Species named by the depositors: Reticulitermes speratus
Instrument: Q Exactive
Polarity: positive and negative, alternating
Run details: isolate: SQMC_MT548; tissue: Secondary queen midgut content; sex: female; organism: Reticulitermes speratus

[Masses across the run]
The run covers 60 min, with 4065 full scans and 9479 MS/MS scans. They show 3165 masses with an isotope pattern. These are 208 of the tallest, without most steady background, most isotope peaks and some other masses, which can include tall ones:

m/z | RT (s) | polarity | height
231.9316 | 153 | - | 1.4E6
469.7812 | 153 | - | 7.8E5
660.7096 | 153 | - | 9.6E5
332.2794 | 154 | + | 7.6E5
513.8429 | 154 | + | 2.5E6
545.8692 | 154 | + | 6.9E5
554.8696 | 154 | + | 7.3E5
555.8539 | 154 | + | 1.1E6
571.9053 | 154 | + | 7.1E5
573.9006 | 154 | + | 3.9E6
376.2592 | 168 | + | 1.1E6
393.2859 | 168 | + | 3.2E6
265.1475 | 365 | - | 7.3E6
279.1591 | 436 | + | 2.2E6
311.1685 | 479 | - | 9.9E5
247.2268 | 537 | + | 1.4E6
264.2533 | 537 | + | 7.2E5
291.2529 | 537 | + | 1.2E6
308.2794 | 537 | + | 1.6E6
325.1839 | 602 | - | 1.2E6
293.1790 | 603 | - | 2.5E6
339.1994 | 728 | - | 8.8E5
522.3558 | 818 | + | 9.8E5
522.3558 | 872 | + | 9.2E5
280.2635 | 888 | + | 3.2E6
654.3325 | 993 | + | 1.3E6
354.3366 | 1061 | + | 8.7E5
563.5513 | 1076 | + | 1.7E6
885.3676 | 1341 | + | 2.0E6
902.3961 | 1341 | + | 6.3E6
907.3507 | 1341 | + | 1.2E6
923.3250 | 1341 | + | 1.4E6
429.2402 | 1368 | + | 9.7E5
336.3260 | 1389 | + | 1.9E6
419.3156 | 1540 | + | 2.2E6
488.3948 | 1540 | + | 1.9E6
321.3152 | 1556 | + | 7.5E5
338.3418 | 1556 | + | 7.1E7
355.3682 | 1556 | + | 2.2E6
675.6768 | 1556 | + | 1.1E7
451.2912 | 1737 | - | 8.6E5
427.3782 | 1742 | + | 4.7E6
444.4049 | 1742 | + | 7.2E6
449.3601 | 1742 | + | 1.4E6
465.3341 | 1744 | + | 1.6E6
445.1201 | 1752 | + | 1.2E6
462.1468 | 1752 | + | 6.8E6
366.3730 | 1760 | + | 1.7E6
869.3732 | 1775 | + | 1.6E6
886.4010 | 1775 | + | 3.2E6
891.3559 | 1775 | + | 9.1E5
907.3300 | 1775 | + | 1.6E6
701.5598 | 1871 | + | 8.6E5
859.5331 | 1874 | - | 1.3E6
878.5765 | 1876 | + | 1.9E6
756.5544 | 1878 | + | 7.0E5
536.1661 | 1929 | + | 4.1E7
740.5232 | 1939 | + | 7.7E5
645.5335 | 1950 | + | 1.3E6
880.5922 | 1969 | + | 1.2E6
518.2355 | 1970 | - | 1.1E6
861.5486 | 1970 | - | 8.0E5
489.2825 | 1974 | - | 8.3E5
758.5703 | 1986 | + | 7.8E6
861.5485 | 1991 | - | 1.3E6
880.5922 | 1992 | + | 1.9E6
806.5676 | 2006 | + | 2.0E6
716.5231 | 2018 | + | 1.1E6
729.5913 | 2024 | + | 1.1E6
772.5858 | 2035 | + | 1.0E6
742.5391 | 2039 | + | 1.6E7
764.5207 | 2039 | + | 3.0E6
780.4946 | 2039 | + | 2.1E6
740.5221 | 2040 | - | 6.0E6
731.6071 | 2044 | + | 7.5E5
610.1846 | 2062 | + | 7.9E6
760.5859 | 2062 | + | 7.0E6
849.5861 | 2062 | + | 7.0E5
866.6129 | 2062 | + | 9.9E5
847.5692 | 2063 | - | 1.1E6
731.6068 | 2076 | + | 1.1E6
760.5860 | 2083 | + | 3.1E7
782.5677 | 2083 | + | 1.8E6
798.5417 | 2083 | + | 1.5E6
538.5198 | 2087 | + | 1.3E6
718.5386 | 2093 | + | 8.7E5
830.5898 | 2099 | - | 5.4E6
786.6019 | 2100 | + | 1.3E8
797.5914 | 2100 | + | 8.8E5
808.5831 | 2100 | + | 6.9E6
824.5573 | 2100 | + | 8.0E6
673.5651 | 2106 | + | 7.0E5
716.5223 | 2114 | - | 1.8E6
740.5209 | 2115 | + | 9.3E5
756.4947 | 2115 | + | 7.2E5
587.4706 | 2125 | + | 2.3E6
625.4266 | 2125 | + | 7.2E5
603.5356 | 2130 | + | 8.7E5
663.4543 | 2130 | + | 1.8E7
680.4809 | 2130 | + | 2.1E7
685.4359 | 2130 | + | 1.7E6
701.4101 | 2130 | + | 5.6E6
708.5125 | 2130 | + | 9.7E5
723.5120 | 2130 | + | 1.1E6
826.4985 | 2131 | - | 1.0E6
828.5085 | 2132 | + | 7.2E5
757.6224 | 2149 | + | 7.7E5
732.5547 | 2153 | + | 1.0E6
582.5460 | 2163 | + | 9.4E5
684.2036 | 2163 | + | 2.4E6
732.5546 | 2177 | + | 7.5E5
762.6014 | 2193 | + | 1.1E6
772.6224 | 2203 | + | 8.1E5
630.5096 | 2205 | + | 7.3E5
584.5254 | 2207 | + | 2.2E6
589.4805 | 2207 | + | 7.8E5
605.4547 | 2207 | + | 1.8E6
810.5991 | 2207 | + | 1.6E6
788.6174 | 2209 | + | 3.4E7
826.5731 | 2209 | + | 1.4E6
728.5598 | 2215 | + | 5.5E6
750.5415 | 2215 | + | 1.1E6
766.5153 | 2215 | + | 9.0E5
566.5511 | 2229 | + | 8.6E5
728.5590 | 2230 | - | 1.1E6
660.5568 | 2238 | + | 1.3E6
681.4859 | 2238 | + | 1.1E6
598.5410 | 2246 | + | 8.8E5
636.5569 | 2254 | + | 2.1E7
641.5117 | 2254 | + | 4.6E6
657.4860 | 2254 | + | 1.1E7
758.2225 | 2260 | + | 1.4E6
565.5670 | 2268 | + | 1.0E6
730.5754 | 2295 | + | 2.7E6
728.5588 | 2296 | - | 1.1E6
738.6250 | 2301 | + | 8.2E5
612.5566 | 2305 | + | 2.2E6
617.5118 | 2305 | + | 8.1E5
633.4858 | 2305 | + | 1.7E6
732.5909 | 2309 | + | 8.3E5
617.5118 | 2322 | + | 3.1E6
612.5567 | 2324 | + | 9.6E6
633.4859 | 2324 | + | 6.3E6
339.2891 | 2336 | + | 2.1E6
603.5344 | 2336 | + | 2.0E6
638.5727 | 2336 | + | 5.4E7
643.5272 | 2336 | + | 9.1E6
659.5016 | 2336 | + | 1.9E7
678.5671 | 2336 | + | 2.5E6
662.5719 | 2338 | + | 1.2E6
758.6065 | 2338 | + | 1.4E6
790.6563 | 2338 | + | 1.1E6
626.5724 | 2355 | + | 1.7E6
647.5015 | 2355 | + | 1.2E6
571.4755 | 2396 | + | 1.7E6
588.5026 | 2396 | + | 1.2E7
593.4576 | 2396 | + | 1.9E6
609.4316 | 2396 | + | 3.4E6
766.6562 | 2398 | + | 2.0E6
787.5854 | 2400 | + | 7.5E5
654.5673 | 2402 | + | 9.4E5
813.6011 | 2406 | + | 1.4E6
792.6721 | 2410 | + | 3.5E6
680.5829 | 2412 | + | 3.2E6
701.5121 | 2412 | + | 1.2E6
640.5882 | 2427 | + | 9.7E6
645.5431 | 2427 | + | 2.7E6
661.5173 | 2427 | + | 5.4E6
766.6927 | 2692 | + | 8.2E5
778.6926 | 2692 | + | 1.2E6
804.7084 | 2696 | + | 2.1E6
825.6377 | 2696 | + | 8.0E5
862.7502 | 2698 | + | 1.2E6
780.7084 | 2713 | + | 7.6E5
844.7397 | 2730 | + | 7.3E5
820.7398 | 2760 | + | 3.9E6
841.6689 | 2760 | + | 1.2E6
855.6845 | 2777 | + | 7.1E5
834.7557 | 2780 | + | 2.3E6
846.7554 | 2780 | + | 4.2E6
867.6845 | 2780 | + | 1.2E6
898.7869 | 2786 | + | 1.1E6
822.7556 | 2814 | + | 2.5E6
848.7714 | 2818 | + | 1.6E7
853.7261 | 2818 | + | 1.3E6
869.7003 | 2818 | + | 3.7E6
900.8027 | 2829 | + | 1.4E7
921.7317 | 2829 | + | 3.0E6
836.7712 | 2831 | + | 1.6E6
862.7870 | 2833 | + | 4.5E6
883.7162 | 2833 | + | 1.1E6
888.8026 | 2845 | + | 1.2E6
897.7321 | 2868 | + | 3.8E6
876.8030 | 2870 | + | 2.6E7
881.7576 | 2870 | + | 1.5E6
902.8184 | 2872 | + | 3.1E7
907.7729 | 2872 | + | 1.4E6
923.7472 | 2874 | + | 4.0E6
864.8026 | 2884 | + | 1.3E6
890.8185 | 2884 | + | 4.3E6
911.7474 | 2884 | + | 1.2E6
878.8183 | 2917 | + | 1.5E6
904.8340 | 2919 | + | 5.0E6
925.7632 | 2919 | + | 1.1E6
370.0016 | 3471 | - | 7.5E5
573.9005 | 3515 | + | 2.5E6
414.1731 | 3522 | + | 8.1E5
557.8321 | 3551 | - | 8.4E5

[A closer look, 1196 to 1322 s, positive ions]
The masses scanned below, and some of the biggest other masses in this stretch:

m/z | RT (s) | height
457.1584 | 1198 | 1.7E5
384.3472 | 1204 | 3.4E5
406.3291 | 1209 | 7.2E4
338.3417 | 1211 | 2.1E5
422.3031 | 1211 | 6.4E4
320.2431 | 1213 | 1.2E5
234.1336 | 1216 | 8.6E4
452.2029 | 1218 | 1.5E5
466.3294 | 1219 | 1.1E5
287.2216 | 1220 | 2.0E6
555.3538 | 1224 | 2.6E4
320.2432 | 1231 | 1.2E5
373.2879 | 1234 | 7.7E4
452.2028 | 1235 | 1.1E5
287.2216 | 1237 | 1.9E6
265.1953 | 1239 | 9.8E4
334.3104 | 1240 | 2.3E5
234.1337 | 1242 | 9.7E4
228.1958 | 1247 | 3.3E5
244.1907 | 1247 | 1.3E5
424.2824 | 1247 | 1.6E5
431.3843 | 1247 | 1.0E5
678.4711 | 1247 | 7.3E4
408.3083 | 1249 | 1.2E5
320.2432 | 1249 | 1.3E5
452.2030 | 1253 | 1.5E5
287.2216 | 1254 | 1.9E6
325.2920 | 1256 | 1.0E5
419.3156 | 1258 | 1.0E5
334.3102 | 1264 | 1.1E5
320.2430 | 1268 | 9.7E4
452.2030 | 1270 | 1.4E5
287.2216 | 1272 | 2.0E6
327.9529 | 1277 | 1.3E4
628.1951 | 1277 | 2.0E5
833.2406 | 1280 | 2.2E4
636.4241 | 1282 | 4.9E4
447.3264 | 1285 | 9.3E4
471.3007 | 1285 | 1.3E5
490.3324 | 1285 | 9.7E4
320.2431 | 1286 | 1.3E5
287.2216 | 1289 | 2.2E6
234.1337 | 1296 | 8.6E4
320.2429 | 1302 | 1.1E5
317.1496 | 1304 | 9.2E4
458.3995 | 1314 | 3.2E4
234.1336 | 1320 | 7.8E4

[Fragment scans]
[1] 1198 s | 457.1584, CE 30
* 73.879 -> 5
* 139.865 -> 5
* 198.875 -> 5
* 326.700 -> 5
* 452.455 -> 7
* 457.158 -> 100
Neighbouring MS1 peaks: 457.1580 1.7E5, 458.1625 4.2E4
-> Ion formula C21H26N2NaO8+; adduct and structure open. This ion alone may not settle the call.

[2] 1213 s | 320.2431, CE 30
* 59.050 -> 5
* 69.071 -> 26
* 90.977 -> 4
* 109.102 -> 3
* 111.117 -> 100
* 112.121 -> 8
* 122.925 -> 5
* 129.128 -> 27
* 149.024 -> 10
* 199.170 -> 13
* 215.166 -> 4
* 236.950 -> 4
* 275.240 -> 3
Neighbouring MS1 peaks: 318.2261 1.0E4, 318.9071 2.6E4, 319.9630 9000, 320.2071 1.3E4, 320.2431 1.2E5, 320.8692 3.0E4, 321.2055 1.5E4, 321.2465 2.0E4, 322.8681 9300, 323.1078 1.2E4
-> C16H34NO5+; most likely C16H30O5 as [M+NH4]+. No structure assigned.
Annotated peaks:
  59.050: C3H7O+
  69.071: C5H9+
  111.117: C8H15+
  129.128: C8H17O+
  199.170: C12H23O2+
  215.166: C12H23O3+

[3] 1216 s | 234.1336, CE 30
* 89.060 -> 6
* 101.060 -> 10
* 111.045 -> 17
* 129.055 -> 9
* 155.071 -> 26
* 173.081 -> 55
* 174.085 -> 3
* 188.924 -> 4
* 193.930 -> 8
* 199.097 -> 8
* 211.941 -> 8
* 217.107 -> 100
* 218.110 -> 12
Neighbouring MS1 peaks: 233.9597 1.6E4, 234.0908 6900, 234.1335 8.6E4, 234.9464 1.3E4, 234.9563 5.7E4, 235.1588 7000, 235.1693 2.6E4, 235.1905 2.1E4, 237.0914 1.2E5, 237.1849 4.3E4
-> Ion formula C10H20NO5+; adduct and structure open.
Annotated peaks:
  89.060: C4H9O2+
  101.060: C5H9O2+
  111.045: C6H7O2+
  129.055: C6H9O3+
  155.071: C8H11O3+
  173.081: C8H13O4+ loss of C2H7NO
  199.097: C10H15O4+ loss of H2O + NH3
  217.107: C10H17O5+ loss of NH3

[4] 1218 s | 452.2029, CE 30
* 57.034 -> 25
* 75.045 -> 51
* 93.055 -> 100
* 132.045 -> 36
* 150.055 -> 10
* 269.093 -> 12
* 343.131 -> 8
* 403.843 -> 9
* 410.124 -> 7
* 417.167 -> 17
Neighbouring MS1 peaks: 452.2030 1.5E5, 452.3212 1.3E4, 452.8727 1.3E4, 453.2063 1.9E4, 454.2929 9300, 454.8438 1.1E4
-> C21H30N3O8+; most likely C21H26N2O8 as [M+NH4]+. No structure assigned. Class: Benzene and substituted derivatives.
Structure candidates for C21H26N2O8 [M+NH4]+, most likely first:
  O=C(Nc1ccc(Cc2ccc(NC(=O)OCC(O)CO)cc2)cc1)OCC(O)CO (in silico) (0.21)
  O=C(Nc1ccc(Cc2ccc(NC(=O)OC(CO)CO)cc2)cc1)OC(CO)CO (0.06)
  not listed (0.73)
Annotated peaks:
  57.034: C3H5O+
  75.045: C3H7O2+
  93.055: C3H9O3+
  132.045: C8H6NO+
  150.055: C8H8NO2+
  417.167: C21H25N2O7+ loss of H2O + NH3

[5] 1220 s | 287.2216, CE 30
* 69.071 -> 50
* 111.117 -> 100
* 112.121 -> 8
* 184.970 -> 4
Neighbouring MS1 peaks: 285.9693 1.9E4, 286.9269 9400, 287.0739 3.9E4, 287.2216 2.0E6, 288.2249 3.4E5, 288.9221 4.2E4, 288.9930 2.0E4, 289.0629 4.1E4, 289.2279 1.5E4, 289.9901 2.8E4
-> Putatively 2,2,4-Trimethyl-1,3-pentadienol diisobutyrate (C16H30O4, [M+H]+): CC(C)(COC(=O)C(C)C)C(OC(=O)C(C)C)C(C)C. Compound class: Organic acids and derivatives > Carboxylic acids and derivatives.
Annotated peaks:
  69.071: C5H9+
  111.117: C8H15+

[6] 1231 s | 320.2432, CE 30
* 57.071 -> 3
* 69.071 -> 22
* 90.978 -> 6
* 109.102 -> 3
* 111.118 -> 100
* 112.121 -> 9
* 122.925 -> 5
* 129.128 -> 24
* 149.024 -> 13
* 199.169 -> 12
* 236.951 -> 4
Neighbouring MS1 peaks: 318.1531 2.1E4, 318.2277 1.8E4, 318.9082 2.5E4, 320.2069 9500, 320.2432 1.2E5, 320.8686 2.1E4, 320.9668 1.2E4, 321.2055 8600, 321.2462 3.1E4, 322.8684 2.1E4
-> C16H34NO5+; most likely C16H30O5 as [M+NH4]+. No structure assigned.
Annotated peaks:
  69.071: C5H9+
  111.118: C8H15+
  129.128: C8H17O+
  199.169: C12H23O2+

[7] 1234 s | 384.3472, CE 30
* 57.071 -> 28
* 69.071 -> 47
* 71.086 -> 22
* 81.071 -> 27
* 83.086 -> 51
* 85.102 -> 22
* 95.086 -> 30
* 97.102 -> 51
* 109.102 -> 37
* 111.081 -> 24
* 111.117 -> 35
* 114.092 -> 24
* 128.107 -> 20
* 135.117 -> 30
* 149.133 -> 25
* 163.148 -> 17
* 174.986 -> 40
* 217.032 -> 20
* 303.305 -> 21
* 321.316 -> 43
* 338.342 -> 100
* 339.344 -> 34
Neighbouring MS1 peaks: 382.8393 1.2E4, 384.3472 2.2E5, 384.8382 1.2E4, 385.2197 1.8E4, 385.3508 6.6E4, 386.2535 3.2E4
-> C23H46NO3+; most likely C23H45NO3 as [M+H]+. No structure assigned.
Annotated peaks:
  57.071: C4H9+
  69.071: C5H9+
  71.086: C5H11+
  81.071: C6H9+
  83.086: C6H11+
  85.102: C6H13+
  95.086: C7H11+
  97.102: C7H13+
  109.102: C8H13+
  111.081: C7H11O+
  111.117: C8H15+
  114.092: C6H12NO+
  128.107: C7H14NO+
  135.117: C10H15+
  149.133: C11H17+
  163.148: C12H19+
  303.305: C22H39+
  321.316: C22H41O+ loss of CH5NO2
  338.342: C22H44NO+ loss of CH2O2

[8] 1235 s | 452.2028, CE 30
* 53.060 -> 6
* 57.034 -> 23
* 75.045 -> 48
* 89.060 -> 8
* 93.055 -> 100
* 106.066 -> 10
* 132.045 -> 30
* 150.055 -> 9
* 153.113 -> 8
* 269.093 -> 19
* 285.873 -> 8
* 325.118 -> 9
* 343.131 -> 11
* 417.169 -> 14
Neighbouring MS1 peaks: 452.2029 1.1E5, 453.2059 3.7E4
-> C21H30N3O8+; most likely C21H26N2O8 as [M+NH4]+. No structure assigned. Class: Benzene and substituted derivatives.
Structure candidates for C21H26N2O8 [M+NH4]+, most likely first:
  O=C(Nc1ccc(Cc2ccc(NC(=O)OCC(O)CO)cc2)cc1)OCC(O)CO (in silico) (0.21)
  O=C(Nc1ccc(Cc2ccc(NC(=O)OC(CO)CO)cc2)cc1)OC(CO)CO (0.06)
  not listed (0.73)
Annotated peaks:
  57.034: C3H5O+
  75.045: C3H7O2+
  89.060: C4H9O2+
  93.055: C3H9O3+
  106.066: C7H8N+
  132.045: C8H6NO+
  150.055: C8H8NO2+

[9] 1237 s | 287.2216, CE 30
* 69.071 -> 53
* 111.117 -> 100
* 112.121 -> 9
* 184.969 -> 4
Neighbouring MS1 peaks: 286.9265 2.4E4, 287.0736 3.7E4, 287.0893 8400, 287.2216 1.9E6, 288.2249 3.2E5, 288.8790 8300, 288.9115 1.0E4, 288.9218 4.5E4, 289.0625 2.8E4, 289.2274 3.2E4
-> [M+H]+ of 2,2,4-Trimethyl-1,3-pentadienol diisobutyrate (C16H30O4); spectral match. CC(C)C(OC(=O)C(C)C)C(C)(C)COC(=O)C(C)C. (Organic acids and derivatives > Carboxylic acids and derivatives).
Annotated peaks:
  69.071: C5H9+
  111.117: C8H15+

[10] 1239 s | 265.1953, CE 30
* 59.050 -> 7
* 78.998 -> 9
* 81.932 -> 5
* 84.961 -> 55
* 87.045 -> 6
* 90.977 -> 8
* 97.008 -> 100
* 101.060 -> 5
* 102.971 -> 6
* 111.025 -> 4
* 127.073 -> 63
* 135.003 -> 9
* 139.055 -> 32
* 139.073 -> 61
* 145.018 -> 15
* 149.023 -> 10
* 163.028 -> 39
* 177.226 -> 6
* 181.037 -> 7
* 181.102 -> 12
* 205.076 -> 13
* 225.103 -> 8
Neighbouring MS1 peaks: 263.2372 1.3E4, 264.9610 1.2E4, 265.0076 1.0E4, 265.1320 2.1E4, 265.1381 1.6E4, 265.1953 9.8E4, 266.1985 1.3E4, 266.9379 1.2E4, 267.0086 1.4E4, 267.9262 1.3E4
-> No formula scored well. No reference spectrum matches.

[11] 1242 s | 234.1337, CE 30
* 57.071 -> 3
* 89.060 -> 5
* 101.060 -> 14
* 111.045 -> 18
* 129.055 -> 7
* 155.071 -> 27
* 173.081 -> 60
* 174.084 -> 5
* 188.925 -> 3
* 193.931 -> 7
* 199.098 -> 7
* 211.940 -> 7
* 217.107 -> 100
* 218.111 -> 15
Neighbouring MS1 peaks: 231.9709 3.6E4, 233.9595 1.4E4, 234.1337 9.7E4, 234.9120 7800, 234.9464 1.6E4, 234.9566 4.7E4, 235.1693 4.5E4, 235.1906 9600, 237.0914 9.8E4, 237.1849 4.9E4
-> Ion formula C10H20NO5+; adduct and structure open.
Annotated peaks:
  89.060: C4H9O2+
  101.060: C5H9O2+
  111.045: C6H7O2+
  129.055: C6H9O3+
  155.071: C8H11O3+
  173.081: C8H13O4+ loss of C2H7NO
  199.098: C10H15O4+ loss of H2O + NH3
  217.107: C10H17O5+ loss of NH3

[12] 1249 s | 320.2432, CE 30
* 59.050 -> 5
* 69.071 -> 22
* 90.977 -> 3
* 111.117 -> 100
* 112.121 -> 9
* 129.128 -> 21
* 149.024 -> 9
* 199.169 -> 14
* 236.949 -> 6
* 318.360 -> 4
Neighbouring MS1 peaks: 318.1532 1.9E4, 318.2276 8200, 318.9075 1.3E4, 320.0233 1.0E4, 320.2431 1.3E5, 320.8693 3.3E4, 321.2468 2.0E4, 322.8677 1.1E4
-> C16H34NO5+; most likely C16H30O5 as [M+NH4]+. No structure assigned.
Annotated peaks:
  59.050: C3H7O+
  69.071: C5H9+
  111.117: C8H15+
  129.128: C8H17O+
  199.169: C12H23O2+

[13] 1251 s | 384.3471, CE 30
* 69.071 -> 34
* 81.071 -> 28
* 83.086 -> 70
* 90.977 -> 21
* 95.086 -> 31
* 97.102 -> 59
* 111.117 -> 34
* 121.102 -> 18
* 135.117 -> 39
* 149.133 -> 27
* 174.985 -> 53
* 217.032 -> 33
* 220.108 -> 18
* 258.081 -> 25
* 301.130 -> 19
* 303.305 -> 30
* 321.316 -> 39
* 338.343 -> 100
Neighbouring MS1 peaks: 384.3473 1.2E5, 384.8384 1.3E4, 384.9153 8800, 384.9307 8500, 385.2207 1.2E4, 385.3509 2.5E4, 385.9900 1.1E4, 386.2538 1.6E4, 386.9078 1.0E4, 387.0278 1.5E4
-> Ion formula C23H46NO3+; adduct and structure open.
Annotated peaks:
  69.071: C5H9+
  81.071: C6H9+
  83.086: C6H11+
  95.086: C7H11+
  97.102: C7H13+
  111.117: C8H15+
  121.102: C9H13+
  135.117: C10H15+
  149.133: C11H17+
  303.305: C22H39+
  321.316: C22H41O+ loss of CH5NO2
  338.343: C22H44NO+ loss of CH2O2

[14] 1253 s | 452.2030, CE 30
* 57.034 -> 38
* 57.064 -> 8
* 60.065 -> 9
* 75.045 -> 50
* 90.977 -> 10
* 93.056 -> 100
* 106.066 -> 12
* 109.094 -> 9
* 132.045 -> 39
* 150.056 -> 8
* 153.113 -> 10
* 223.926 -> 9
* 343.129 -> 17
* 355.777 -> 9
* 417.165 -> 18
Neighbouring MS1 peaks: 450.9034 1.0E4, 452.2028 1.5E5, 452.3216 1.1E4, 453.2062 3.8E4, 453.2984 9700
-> C21H30N3O8+; most likely C21H26N2O8 as [M+NH4]+. No structure assigned. Class: Benzene and substituted derivatives.
Structure candidates for C21H26N2O8 [M+NH4]+, most likely first:
  O=C(Nc1ccc(Cc2ccc(NC(=O)OCC(O)CO)cc2)cc1)OCC(O)CO (in silico) (0.21)
  O=C(Nc1ccc(Cc2ccc(NC(=O)OC(CO)CO)cc2)cc1)OC(CO)CO (0.06)
  not listed (0.73)
Annotated peaks:
  57.034: C3H5O+
  75.045: C3H7O2+
  93.056: C3H9O3+
  106.066: C7H8N+
  132.045: C8H6NO+
  150.056: C8H8NO2+
  343.129: C18H19N2O5+

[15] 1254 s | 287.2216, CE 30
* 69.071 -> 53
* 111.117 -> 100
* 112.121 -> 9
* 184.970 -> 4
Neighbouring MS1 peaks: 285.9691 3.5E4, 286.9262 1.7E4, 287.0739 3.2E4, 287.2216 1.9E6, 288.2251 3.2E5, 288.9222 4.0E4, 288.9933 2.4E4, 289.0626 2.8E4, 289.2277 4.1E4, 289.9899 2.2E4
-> C16H30O4, seen as [M+H]+. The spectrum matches 2,2,4-Trimethyl-1,3-pentadienol diisobutyrate, CC(C)C(=O)OCC(C)(C)C(OC(=O)C(C)C)C(C)C (MSI level 2). Class: Organic acids and derivatives / Carboxylic acids and derivatives.
Annotated peaks:
  69.071: C5H9+
  111.117: C8H15+

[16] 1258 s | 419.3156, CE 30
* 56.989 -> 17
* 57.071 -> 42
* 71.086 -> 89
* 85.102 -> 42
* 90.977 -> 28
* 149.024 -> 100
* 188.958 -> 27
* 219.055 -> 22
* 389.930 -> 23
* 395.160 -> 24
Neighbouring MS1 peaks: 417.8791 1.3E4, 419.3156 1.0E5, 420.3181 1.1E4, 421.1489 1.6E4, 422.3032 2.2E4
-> C26H43O4+; most likely C26H42O4 as [M+H]+. No structure assigned. Class: Benzene and substituted derivatives.
Annotated peaks:
  57.071: C4H9+
  71.086: C5H11+
  85.102: C6H13+
  149.024: C8H5O3+

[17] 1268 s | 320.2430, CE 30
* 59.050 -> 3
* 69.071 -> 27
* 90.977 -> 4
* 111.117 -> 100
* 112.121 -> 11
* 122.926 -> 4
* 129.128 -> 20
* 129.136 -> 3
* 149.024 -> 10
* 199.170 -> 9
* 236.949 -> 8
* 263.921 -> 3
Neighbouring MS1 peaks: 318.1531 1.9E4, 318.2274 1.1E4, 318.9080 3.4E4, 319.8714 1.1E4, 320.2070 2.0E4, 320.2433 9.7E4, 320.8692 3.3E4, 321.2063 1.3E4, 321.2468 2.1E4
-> C16H34NO5+; most likely C16H30O5 as [M+NH4]+. No structure assigned.
Annotated peaks:
  69.071: C5H9+
  111.117: C8H15+
  129.128: C8H17O+
  199.170: C12H23O2+

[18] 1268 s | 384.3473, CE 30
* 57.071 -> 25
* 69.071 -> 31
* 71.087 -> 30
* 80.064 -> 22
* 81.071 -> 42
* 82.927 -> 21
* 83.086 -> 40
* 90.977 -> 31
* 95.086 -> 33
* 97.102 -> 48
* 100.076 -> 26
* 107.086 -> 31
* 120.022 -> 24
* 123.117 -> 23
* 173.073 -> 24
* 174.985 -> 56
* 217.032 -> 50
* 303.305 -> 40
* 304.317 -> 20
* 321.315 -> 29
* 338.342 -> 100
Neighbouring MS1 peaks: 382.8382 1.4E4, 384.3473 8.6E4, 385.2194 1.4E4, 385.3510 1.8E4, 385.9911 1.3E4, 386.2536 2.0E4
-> Ion formula C23H46NO3+; adduct and structure open.
Annotated peaks:
  57.071: C4H9+
  69.071: C5H9+
  71.087: C5H11+
  81.071: C6H9+
  83.086: C6H11+
  95.086: C7H11+
  97.102: C7H13+
  107.086: C8H11+
  123.117: C9H15+
  303.305: C22H39+
  338.342: C22H44NO+ loss of CH2O2

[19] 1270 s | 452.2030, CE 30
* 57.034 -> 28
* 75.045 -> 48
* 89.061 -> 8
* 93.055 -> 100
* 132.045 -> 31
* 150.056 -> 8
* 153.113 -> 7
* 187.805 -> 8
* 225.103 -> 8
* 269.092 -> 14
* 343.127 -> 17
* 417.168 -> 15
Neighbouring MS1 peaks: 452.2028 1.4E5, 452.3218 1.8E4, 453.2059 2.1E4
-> C21H30N3O8+; most likely C21H26N2O8 as [M+NH4]+. No structure assigned. Class: Benzene and substituted derivatives.
Structure candidates for C21H26N2O8 [M+NH4]+, most likely first:
  O=C(Nc1ccc(Cc2ccc(NC(=O)OCC(O)CO)cc2)cc1)OCC(O)CO (in silico) (0.21)
  O=C(Nc1ccc(Cc2ccc(NC(=O)OC(CO)CO)cc2)cc1)OC(CO)CO (0.06)
  not listed (0.73)
Annotated peaks:
  57.034: C3H5O+
  75.045: C3H7O2+
  89.061: C4H9O2+
  93.055: C3H9O3+
  132.045: C8H6NO+
  150.056: C8H8NO2+
  225.103: C14H13N2O+
  343.127: C15H21NO8+•
  417.168: C21H25N2O7+ loss of H2O + NH3

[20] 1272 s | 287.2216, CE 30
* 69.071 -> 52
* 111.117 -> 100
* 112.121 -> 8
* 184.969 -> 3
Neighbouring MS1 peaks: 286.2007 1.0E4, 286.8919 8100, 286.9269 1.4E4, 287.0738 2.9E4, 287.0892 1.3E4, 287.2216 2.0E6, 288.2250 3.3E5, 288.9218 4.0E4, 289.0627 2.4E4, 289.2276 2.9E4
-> [M+H]+, C16H30O4, CC(C)C(=O)OCC(C)(C)C(OC(=O)C(C)C)C(C)C, 2,2,4-Trimethyl-1,3-pentadienol diisobutyrate [level 2]. (Carboxylic acids and derivatives).
Annotated peaks:
  69.071: C5H9+
  111.117: C8H15+

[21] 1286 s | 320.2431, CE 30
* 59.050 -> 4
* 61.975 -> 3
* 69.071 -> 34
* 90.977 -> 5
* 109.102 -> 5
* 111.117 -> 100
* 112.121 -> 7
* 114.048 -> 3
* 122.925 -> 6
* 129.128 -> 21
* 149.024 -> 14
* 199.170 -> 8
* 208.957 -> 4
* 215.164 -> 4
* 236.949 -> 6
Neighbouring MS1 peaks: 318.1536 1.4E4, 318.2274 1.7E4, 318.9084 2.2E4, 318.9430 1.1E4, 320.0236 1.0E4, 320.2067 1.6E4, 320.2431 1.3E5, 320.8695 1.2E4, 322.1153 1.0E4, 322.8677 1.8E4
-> C16H34NO5+; most likely C16H30O5 as [M+NH4]+. No structure assigned.
Annotated peaks:
  69.071: C5H9+
  109.102: C8H13+
  111.117: C8H15+
  129.128: C8H17O+
  199.170: C12H23O2+

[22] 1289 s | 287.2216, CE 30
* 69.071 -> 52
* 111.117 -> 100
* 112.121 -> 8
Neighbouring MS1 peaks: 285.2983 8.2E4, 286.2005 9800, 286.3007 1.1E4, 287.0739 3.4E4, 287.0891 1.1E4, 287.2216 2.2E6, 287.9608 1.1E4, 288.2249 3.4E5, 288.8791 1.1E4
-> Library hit: 2,2,4-Trimethyl-1,3-pentadienol diisobutyrate; C16H30O4; [M+H]+; CC(C)C(=O)OCC(C)(C)C(OC(=O)C(C)C)C(C)C. (Organic acids and derivatives / Carboxylic acids and derivatives).
Annotated peaks:
  69.071: C5H9+
  111.117: C8H15+

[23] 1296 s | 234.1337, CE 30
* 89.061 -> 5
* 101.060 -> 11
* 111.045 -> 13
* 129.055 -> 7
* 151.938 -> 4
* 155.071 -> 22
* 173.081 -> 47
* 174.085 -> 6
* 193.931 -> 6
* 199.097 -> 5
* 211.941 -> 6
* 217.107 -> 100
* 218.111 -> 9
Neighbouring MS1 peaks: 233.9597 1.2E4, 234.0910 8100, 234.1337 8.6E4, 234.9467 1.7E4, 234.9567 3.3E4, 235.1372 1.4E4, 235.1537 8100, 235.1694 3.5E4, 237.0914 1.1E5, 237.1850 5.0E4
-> Ion formula C10H20NO5+; adduct and structure open.
Annotated peaks:
  89.061: C4H9O2+
  101.060: C5H9O2+
  111.045: C6H7O2+
  129.055: C6H9O3+
  155.071: C8H11O3+
  173.081: C8H13O4+ loss of C2H7NO
  199.097: C10H15O4+ loss of H2O + NH3
  217.107: C10H17O5+ loss of NH3

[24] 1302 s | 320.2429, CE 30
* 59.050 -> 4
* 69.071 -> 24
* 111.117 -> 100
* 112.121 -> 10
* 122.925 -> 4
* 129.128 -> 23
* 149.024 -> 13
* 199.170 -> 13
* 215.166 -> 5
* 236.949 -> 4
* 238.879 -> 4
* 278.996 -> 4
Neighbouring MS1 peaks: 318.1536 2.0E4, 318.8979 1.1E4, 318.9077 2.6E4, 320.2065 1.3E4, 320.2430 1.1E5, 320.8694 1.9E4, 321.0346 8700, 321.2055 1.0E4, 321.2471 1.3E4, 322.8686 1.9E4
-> C16H34NO5+; most likely C16H30O5 as [M+NH4]+. No structure assigned.
Annotated peaks:
  69.071: C5H9+
  111.117: C8H15+
  129.128: C8H17O+
  199.170: C12H23O2+
  215.166: C12H23O3+

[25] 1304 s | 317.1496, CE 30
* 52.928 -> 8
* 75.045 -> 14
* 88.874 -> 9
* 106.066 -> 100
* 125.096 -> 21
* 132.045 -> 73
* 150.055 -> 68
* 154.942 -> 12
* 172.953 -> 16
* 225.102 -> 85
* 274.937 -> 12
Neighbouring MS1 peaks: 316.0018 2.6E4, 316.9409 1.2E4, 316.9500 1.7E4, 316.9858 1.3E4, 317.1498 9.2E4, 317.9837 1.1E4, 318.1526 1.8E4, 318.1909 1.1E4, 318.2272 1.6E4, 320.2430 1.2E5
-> C17H21N2O4+; most likely C17H20N2O4 as [M+H]+. No structure assigned.
Structure candidates for C17H20N2O4 [M+H]+, most likely first:
  Nc1ccc(Cc2ccc(NC(=O)OCC(O)CO)cc2)cc1 (in silico) (0.18)
  not listed (0.82)
Annotated peaks:
  75.045: C3H7O2+
  106.066: C7H8N+
  125.096: C8H13O+
  132.045: C8H6NO+
  150.055: C8H8NO2+
  225.102: C14H13N2O+ loss of C3H8O3

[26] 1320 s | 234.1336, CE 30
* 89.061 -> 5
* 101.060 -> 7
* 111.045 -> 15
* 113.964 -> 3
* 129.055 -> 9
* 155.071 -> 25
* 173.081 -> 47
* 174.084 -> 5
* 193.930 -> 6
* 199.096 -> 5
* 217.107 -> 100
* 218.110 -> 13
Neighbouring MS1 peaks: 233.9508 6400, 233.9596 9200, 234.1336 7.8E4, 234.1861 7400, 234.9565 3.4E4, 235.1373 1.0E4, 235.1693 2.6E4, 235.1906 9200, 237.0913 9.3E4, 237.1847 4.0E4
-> Likely Lactone G (AA-DEG), O=C1CCCCC(=O)OCCOCCO1 or a close isomer (C10H16O5, [M+NH4]+).
Structure candidates for C10H16O5 [M+NH4]+, most likely first:
  Lactone G (AA-DEG), O=C1CCCCC(=O)OCCOCCO1 (0.42)
  not listed (0.58)
Annotated peaks:
  89.061: C4H9O2+
  101.060: C5H9O2+
  111.045: C6H7O2+
  129.055: C6H9O3+
  155.071: C8H11O3+
  173.081: C8H13O4+ loss of C2H7NO
  217.107: C10H17O5+ loss of NH3

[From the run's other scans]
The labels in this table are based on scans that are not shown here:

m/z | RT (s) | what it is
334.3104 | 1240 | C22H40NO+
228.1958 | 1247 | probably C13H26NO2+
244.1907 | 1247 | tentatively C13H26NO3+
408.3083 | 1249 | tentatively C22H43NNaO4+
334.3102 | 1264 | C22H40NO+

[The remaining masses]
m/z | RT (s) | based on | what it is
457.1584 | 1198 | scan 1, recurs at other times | probably C21H26N2NaO8+ (perhaps background, or a peak's tail)
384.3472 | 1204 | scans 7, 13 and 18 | probably C23H45NO3 [M+H]+
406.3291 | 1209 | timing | probably [M+Na]+ of the molecule that gives 384.3472 (C23H45NO3)
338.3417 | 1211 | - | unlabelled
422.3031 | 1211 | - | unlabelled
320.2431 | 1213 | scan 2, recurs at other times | probably C16H30O5 [M+NH4]+ (perhaps background, or a peak's tail)
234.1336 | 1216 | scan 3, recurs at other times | C10H20NO5+ (perhaps background, or a peak's tail)
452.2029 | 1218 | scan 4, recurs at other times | probably C21H26N2O8 [M+NH4]+ (perhaps background, or a peak's tail)
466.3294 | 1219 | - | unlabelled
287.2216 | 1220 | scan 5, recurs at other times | putatively 2,2,4-Trimethyl-1,3-pentadienol diisobutyrate, C16H30O4 [M+H]+, usually a lab contaminant (perhaps background, or a peak's tail)
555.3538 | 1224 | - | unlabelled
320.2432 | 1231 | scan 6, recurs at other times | probably C16H30O5 [M+NH4]+ (perhaps background, or a peak's tail)
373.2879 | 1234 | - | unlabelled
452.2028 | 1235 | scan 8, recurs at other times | probably C21H26N2O8 [M+NH4]+ (perhaps background, or a peak's tail)
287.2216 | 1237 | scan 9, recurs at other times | putatively 2,2,4-Trimethyl-1,3-pentadienol diisobutyrate, C16H30O4 [M+H]+, usually a lab contaminant (perhaps background, or a peak's tail)
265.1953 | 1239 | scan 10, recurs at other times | unlabelled (perhaps background, or a peak's tail)
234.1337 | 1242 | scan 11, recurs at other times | C10H20NO5+ (perhaps background, or a peak's tail)
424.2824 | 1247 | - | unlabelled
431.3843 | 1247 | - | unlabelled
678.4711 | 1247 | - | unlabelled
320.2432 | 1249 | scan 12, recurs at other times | probably C16H30O5 [M+NH4]+ (perhaps background, or a peak's tail)
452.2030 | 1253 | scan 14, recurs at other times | probably C21H26N2O8 [M+NH4]+ (perhaps background, or a peak's tail)
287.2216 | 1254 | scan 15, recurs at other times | putatively 2,2,4-Trimethyl-1,3-pentadienol diisobutyrate, C16H30O4 [M+H]+, usually a lab contaminant (perhaps background, or a peak's tail)
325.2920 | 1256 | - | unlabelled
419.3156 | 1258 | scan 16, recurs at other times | probably C26H42O4 [M+H]+ (perhaps background, or a peak's tail)
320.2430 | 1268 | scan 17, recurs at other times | probably C16H30O5 [M+NH4]+ (perhaps background, or a peak's tail)
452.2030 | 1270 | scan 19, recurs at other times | probably C21H26N2O8 [M+NH4]+ (perhaps background, or a peak's tail)
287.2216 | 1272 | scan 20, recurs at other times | putatively 2,2,4-Trimethyl-1,3-pentadienol diisobutyrate, C16H30O4 [M+H]+, usually a lab contaminant (perhaps background, or a peak's tail)
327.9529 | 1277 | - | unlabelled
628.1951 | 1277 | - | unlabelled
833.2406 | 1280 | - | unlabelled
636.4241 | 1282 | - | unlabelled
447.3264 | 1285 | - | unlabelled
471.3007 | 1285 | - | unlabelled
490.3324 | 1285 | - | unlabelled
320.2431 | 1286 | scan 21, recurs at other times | probably C16H30O5 [M+NH4]+ (perhaps background, or a peak's tail)
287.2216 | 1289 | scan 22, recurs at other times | putatively 2,2,4-Trimethyl-1,3-pentadienol diisobutyrate, C16H30O4 [M+H]+, usually a lab contaminant (perhaps background, or a peak's tail)
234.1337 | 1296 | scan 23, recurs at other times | C10H20NO5+ (perhaps background, or a peak's tail)
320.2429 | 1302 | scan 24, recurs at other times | probably C16H30O5 [M+NH4]+ (perhaps background, or a peak's tail)
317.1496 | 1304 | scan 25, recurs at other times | probably C17H20N2O4 [M+H]+ (perhaps background, or a peak's tail)
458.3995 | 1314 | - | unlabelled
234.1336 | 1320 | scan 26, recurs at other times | likely Lactone G (AA-DEG) or an isomer, C10H16O5 [M+NH4]+, usually a lab contaminant (perhaps background, or a peak's tail)

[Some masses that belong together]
- At 1204 s, 2 masses probably come from one molecule, C23H45NO3: 384.3472 [M+H]+ and 406.3291 [M+Na]+.